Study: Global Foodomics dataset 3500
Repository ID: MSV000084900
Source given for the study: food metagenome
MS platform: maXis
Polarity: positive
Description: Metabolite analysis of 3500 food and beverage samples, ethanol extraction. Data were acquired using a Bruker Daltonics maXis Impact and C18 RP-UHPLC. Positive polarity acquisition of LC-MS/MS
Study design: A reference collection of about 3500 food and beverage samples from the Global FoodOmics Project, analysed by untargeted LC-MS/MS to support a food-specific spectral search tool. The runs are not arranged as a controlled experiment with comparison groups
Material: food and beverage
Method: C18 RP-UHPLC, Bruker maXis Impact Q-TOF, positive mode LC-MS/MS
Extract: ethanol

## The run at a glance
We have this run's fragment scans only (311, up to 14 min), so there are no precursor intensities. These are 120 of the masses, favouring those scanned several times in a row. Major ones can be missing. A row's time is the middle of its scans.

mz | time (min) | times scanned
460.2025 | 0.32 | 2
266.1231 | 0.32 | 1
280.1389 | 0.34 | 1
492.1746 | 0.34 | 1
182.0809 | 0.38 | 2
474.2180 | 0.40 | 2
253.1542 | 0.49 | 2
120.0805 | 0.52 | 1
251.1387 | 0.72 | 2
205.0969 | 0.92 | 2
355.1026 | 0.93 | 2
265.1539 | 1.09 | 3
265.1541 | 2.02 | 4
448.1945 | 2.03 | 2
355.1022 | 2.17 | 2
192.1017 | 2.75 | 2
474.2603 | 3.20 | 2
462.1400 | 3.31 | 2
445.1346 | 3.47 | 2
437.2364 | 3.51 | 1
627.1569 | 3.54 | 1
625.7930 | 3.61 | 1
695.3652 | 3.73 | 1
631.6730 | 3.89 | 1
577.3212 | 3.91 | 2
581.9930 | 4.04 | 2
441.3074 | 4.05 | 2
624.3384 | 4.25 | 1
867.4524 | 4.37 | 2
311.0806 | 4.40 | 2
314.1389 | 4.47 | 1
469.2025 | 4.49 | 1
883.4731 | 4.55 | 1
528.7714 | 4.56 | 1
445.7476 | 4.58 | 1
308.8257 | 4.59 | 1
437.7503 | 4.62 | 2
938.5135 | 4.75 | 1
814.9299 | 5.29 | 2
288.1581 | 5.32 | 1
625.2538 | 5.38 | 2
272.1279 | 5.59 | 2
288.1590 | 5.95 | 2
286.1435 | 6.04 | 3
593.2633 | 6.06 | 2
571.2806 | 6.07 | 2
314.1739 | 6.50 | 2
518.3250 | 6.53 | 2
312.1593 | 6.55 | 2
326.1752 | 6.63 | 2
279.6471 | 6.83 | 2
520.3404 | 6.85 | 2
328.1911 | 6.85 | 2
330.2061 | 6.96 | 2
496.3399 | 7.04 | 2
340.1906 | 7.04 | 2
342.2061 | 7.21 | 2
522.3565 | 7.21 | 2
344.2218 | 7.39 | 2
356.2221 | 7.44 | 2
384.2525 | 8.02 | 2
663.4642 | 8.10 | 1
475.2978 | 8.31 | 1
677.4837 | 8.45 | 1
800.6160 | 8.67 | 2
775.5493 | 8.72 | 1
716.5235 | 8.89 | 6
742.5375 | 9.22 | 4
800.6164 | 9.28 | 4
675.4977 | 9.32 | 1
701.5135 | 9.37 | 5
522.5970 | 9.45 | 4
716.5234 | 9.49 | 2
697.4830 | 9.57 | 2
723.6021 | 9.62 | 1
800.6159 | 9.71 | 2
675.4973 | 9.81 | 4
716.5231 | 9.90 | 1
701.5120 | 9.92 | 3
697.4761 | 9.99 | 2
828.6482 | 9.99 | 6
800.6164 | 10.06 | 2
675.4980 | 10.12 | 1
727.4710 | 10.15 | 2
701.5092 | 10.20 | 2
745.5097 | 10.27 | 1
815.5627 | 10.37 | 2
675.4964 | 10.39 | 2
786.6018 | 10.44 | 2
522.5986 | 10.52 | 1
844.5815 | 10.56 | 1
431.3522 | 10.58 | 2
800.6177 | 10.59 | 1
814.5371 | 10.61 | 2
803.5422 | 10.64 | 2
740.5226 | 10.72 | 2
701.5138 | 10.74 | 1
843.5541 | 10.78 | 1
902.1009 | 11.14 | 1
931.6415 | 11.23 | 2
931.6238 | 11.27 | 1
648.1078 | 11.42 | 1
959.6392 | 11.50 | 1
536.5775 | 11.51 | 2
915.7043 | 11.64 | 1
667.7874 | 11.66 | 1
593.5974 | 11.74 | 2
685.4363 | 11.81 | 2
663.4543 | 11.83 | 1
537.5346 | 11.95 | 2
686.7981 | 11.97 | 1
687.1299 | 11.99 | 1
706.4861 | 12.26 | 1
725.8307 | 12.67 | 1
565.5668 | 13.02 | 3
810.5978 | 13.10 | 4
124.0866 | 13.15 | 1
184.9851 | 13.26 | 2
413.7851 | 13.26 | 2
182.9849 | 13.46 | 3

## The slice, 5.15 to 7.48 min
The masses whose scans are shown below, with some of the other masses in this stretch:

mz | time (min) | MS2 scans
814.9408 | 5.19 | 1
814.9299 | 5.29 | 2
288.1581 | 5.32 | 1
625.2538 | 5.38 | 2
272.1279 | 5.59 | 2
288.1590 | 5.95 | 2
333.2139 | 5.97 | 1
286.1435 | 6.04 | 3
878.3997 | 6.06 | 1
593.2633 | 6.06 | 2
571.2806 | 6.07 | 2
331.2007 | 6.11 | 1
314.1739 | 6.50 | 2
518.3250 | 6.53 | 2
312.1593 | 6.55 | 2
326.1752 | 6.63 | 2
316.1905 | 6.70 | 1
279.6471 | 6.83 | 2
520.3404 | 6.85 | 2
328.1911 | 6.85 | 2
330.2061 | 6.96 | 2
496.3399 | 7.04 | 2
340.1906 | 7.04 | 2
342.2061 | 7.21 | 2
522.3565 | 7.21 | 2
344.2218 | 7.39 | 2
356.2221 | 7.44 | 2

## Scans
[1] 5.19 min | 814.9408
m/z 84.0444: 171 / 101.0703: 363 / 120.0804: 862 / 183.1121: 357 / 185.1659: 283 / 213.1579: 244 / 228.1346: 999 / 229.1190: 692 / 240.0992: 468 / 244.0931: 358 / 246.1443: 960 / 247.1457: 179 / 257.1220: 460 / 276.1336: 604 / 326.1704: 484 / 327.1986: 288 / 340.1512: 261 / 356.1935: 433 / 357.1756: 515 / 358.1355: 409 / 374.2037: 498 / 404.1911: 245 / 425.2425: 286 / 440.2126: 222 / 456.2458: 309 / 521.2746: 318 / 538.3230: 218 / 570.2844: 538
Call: Fragments with one fitting formula: 120.0804 C8H10N+, 101.0703 C4H9N2O+, 84.0444 C4H6NO+. Often a marker: 120.0804 (phenylalanine immonium), 84.0444 (glutamate or glutamine fragment); isomers are possible. Formula: undetermined. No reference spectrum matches.

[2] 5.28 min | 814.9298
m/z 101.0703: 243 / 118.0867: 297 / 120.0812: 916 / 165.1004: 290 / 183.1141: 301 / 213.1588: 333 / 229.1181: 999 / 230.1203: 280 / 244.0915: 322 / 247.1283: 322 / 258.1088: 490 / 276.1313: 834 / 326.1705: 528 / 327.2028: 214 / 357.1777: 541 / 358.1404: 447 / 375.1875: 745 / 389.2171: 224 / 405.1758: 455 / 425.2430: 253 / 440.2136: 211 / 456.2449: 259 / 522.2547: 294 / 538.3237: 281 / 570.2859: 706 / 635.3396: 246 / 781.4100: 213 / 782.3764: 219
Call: Fragments with one fitting formula: 120.0812 C8H10N+, 118.0867 C5H12NO2+, 101.0703 C4H9N2O+. Often a marker: 120.0812 (phenylalanine immonium); isomers are possible. Formula: undetermined. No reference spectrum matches.

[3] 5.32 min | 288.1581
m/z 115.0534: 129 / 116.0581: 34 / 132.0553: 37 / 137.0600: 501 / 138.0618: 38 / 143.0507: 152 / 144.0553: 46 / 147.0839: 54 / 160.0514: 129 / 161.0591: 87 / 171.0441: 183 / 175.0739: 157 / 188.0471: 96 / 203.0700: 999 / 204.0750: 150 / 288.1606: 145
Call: The ion is C17H22NO3+. Class: Phenols.
Peak formulas, by exact mass: 288.1606: C17H22NO3+ precursor; 203.0700: C12H11O3+ (loss of C5H11N); 175.0739: C11H11O2+ (loss of C6H11NO); 171.0441: C11H7O2+ (loss of C6H15NO); 161.0591: C10H9O2+ (loss of C7H13NO); 160.0514: C10H8O2+•; 137.0600: C8H9O2+ (loss of C9H13NO); 115.0534: C9H7+ (loss of C8H15NO3)

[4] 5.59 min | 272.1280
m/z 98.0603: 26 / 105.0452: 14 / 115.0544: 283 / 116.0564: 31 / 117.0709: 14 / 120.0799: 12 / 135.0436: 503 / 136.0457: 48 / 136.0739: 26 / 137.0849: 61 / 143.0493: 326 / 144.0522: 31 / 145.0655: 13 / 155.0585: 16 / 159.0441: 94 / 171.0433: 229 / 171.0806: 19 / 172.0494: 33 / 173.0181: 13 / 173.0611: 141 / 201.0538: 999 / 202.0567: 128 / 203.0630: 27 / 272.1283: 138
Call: Neutral formula C16H17NO3 ([M+H]+); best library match Piperyline, SMILES O=C(C=CC=Cc1ccc2c(c1)OCO2)N1CCCC1.
Peak formulas, by exact mass: 272.1283: C16H18NO3+ precursor; 201.0538: C12H9O3+ (loss of C4H9N); 171.0433: C11H7O2+ (loss of C5H11NO); 159.0441: C10H7O2+ (loss of C6H11NO); 145.0655: C10H9O+ (loss of C6H9NO2); 143.0493: C10H7O+ (loss of C6H11NO2); 135.0436: C8H7O2+ (loss of C8H11NO); 115.0544: C9H7+ (loss of C7H11NO3); 98.0603: C5H8NO+ (loss of C11H10O2)

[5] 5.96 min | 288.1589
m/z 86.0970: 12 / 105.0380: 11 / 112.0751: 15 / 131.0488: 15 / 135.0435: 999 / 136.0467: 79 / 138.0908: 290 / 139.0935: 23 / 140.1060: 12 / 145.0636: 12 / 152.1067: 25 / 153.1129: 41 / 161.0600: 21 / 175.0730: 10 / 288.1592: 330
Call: C17H21NO3, seen as [M+H]+. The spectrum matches Piperanine, O=C(C=CCCc1ccc2c(c1)OCO2)N1CCCCC1 (MSI level 2).
Peak formulas, by exact mass: 288.1592: C17H22NO3+ precursor; 161.0600: C10H9O2+ (loss of C7H13NO); 152.1067: C9H14NO+ (loss of C8H8O2); 140.1060: C8H14NO+ (loss of C9H8O2); 138.0908: C8H12NO+ (loss of C9H10O2); 135.0435: C8H7O2+ methylenedioxybenzyl or methoxybenzoyl; 131.0488: C9H7O+ (loss of C8H15NO2)

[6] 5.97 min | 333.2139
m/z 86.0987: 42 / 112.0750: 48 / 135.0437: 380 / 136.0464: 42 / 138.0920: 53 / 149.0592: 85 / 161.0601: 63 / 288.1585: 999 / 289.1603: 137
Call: Ion formula probably C19H29N2O3+.
Peak formulas, by exact mass: 288.1585: C17H22NO3+ (loss of C2H7N); 161.0601: C10H9O2+ (loss of C9H20N2O); 149.0592: C9H9O2+ (loss of C10H20N2O); 138.0920: C8H12NO+ (loss of C11H17NO2); 135.0437: C8H7O2+ (loss of C11H22N2O); 112.0750: C6H10NO+

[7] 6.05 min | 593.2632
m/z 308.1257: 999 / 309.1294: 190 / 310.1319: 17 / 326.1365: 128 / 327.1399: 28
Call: The ion is C34H38N2NaO6+.

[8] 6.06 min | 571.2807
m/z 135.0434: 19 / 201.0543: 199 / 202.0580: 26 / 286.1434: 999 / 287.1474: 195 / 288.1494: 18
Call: The ion is C34H39N2O6+. Class: Benzodioxoles.
Peak formulas, by exact mass: 286.1434: C17H20NO3+; 201.0543: C12H9O3+

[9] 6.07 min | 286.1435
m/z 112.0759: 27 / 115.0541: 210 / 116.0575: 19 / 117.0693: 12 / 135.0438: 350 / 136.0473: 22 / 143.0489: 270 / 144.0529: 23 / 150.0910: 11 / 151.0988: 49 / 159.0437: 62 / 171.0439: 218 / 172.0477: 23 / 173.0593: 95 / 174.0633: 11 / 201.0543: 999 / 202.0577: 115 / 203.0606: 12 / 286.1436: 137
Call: Neutral formula C17H19NO3 ([M+H]+); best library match Piperine, SMILES O=C(C=CC=Cc1ccc2c(c1)OCO2)N1CCCCC1. A positional isomer or stereoisomer could give the same spectrum. (Alkaloids and derivatives).
Peak formulas, by exact mass: 286.1436: C17H20NO3+ precursor; 201.0543: C12H9O3+ (loss of C5H11N); 173.0593: C11H9O2+ (loss of C6H11NO); 171.0439: C11H7O2+ (loss of C6H13NO); 159.0437: C10H7O2+ (loss of C7H13NO); 150.0910: C9H12NO+ (loss of C8H8O2); 143.0489: C10H7O+ (loss of C7H13NO2); 135.0438: C8H7O2+ (loss of C9H13NO); 117.0693: C9H9+ (loss of C8H11NO3); 115.0541: C9H7+ (loss of C8H13NO3); 112.0759: C6H10NO+ (loss of C11H10O2)

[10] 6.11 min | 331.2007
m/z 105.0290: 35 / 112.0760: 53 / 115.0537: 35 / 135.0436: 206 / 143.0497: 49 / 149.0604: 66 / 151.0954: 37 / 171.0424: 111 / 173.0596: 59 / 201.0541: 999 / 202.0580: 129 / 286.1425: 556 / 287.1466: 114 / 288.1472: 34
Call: Likely formula C19H26N2O3 ([M+H]+, ion C19H27N2O3+).
Peak formulas, by exact mass: 286.1425: C17H20NO3+ (loss of C2H7N); 201.0541: C12H9O3+ (loss of C7H18N2); 173.0596: C11H9O2+ (loss of C8H18N2O); 149.0604: C9H9O2+ (loss of C10H18N2O); 143.0497: C10H7O+ (loss of C9H20N2O2); 135.0436: C8H7O2+ (loss of C11H20N2O); 112.0760: C6H10NO+

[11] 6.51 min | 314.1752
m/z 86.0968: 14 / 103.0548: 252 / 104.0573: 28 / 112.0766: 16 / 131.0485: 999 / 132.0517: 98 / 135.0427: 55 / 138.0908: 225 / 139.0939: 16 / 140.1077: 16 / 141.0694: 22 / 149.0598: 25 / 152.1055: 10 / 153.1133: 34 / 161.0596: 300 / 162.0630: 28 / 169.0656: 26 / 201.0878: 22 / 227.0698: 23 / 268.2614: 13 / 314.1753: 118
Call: The ion is C19H24NO3+.
Peak formulas, by exact mass: 314.1753: C19H24NO3+ precursor; 161.0596: C10H9O2+ (loss of C9H15NO); 138.0908: C8H12NO+ (loss of C11H12O2); 135.0427: C8H7O2+ (loss of C11H17NO); 131.0485: C9H7O+ (loss of C10H17NO2); 103.0548: C8H7+

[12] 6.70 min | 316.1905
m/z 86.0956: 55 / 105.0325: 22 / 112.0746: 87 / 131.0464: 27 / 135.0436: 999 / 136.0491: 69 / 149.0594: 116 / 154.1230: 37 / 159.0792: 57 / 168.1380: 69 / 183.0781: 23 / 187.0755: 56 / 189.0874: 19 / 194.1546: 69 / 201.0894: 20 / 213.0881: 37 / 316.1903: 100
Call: C19H25NO3, [M+H]+: piperettine or an isomer (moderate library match). O=C(CCCCC=Cc1ccc2c(c1)OCO2)N1CCCCC1.
Peak formulas, by exact mass: 316.1903: C19H26NO3+ precursor; 194.1546: C12H20NO+ (loss of C7H6O2); 187.0755: C12H11O2+ (loss of C7H15NO); 135.0436: C8H7O2+ (loss of C11H19NO); 112.0746: C6H10NO+

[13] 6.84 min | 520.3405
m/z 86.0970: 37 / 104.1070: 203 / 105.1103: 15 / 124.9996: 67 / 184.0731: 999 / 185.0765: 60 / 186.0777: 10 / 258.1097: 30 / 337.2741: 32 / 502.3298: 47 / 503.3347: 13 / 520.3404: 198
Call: Lipid: LPC 18:2 (C26H50NO7P, [M+H]+). Double-bond position and branching are not determined.
Peak formulas, by exact mass: 520.3404: C26H51NO7P+ precursor; 502.3298: C26H49NO6P+ (loss of H2O); 184.0731: C5H15NO4P+; 124.9996: C2H6O4P+; 104.1070: C5H14NO+

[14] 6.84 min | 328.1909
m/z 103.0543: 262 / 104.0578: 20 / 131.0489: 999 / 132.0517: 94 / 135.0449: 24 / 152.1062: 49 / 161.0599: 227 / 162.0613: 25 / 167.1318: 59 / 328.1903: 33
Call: The ion is C20H26NO3+. Class: Benzodioxoles.
Peak formulas, by exact mass: 328.1903: C20H26NO3+ precursor; 161.0599: C10H9O2+ (loss of C10H17NO); 152.1062: C9H14NO+ (loss of C11H12O2); 131.0489: C9H7O+ (loss of C11H19NO2); 103.0543: C8H7+

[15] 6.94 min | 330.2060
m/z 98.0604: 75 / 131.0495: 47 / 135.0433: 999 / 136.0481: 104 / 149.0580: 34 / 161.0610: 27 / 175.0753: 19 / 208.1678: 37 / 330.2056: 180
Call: The ion is C20H28NO3+. Class: Benzodioxoles.
Peak formulas, by exact mass: 330.2056: C20H28NO3+ precursor; 135.0433: C8H7O2+ (loss of C12H21NO); 131.0495: C9H7O+ (loss of C11H21NO2); 98.0604: C5H8NO+

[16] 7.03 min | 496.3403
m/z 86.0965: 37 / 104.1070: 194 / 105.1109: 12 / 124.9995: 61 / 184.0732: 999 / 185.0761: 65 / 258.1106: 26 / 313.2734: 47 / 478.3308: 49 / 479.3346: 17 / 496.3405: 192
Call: Lipid: LPC 16:0 (C24H50NO7P, [M+H]+). Branching and the place of the chain on the backbone are not determined.
Peak formulas, by exact mass: 496.3405: C24H51NO7P+ precursor; 478.3308: C24H49NO6P+ (loss of H2O); 313.2734: C19H37O3+ (loss of C5H14NO4P); 184.0732: C5H15NO4P+; 124.9995: C2H6O4P+; 104.1070: C5H14NO+

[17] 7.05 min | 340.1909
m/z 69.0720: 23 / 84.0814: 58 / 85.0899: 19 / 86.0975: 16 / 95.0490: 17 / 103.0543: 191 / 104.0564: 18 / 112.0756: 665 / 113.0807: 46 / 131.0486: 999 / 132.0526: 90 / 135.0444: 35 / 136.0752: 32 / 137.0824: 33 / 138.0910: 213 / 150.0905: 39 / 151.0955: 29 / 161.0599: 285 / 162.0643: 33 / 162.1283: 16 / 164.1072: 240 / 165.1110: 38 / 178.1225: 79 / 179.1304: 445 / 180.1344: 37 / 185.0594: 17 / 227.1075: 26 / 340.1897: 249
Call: The ion is C21H26NO3+. Class: Benzodioxoles.
Peak formulas, by exact mass: 340.1897: C21H26NO3+ precursor; 179.1304: C11H17NO+•; 178.1225: C11H16NO+ (loss of C10H10O2); 164.1072: C10H14NO+ (loss of C11H12O2); 161.0599: C10H9O2+ (loss of C11H17NO); 138.0910: C8H12NO+; 131.0486: C9H7O+; 112.0756: C6H10NO+; 103.0543: C8H7+; 84.0814: C5H10N+

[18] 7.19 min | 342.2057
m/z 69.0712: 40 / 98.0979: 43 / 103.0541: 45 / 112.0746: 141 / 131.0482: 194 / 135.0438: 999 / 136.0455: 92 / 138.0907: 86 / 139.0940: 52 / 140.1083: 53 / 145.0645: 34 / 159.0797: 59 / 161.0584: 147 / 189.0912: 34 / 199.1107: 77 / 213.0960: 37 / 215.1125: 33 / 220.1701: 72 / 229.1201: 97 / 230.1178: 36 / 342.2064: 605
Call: [M+H]+ of C21H27NO3. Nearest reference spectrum Pipernonaline, O=C(C=CCCCCC=Cc1ccc2c(c1)OCO2)N1CCCCC1; the fit is partial, so an isomer is as likely.
Peak formulas, by exact mass: 342.2064: C21H28NO3+ precursor; 220.1701: C14H22NO+ (loss of C7H6O2); 199.1107: C14H15O+ (loss of C7H13NO2); 189.0912: C12H13O2+ (loss of C9H15NO); 161.0584: C10H9O2+ (loss of C11H19NO); 159.0797: C11H11O+ (loss of C10H17NO2); 145.0645: C10H9O+ (loss of C11H19NO2); 138.0907: C8H12NO+; 135.0438: C8H7O2+; 131.0482: C9H7O+; 112.0746: C6H10NO+; 103.0541: C8H7+

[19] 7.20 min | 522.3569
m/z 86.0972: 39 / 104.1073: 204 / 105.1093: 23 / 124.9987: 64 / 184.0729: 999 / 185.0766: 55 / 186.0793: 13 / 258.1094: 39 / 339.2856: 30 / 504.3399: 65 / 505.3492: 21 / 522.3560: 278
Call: [M+H]+ of LPC 18:1, C26H52NO7P (rule-based lipid annotation). Double-bond position and branching are not determined.
Peak formulas, by exact mass: 522.3560: C26H53NO7P+ precursor; 184.0729: C5H15NO4P+; 124.9987: C2H6O4P+; 104.1073: C5H14NO+

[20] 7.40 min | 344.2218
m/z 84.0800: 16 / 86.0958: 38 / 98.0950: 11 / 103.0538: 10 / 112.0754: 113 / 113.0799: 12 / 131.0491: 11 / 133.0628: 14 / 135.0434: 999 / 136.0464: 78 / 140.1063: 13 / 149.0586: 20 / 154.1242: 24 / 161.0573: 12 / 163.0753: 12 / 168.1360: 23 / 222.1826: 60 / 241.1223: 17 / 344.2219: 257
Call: Level 2: Piperolein B | C21H29NO3 | [M+H]+ | O=C(CCCCCCC=Cc1ccc2c(c1)OCO2)N1CCCCC1 Regioisomers cannot be ruled out by MS2.
Peak formulas, by exact mass: 344.2219: C21H30NO3+ precursor; 140.1063: C8H14NO+; 135.0434: C8H7O2+; 131.0491: C9H7O+; 112.0754: C6H10NO+; 103.0538: C8H7+; 86.0958: C5H12N+; 84.0800: C5H10N+ tetrahydropyridinium (piperidine type)

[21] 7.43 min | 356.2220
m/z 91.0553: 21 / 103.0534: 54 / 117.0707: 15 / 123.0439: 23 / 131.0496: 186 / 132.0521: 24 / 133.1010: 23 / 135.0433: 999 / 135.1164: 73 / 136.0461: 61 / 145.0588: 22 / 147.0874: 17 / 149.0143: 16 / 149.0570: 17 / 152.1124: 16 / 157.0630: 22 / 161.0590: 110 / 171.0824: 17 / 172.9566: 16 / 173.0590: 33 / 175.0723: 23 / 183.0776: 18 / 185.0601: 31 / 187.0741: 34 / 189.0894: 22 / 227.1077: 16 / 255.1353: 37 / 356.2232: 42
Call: The ion is C22H30NO3+. Class: Benzodioxoles.
Peak formulas, by exact mass: 356.2232: C22H30NO3+ precursor; 161.0590: C10H9O2+ (loss of C12H21NO); 135.1164: C10H15+; 135.0433: C8H7O2+; 131.0496: C9H7O+; 103.0534: C8H7+

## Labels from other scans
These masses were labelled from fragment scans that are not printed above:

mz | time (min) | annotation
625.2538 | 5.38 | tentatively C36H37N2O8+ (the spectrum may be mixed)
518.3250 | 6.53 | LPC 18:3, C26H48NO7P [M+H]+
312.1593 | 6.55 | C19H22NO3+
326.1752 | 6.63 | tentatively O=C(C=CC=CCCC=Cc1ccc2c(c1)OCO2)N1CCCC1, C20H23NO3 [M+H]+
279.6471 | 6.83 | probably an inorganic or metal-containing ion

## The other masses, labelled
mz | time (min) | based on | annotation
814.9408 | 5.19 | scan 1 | unknown
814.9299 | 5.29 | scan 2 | unknown
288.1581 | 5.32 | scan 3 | C17H22NO3+
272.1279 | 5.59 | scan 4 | putatively Piperyline, C16H17NO3 [M+H]+
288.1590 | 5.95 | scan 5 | putatively Piperanine, C17H21NO3 [M+H]+
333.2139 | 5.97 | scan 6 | tentatively C19H29N2O3+
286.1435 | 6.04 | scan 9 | putatively Piperine, C17H19NO3 [M+H]+
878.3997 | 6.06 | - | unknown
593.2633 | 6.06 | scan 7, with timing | probably [2M+Na]+ of the molecule that gives 286.1435 (putatively Piperine)
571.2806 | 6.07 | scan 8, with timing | probably [2M+H]+ of the molecule that gives 286.1435 (putatively Piperine)
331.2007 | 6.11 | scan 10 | probably C19H26N2O3 [M+H]+
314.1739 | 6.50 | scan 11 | C19H24NO3+
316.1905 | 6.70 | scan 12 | tentatively piperettine or an isomer, C19H25NO3 [M+H]+
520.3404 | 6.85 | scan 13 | LPC 18:2, C26H50NO7P [M+H]+
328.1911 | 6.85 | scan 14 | C20H26NO3+
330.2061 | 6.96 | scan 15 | C20H28NO3+
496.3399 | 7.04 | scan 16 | LPC 16:0, C24H50NO7P [M+H]+
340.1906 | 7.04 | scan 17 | C21H26NO3+
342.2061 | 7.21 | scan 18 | tentatively Pipernonaline or an isomer, C21H27NO3 [M+H]+
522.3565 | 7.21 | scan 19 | LPC 18:1, C26H52NO7P [M+H]+
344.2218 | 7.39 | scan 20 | putatively Piperolein B, C21H29NO3 [M+H]+
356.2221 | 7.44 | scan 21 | C22H30NO3+

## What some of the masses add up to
- At 6.04 min, 3 masses probably come from one molecule, putatively Piperine (C17H19NO3): 286.1435 [M+H]+, 571.2806 [2M+H]+ and 593.2633 [2M+Na]+.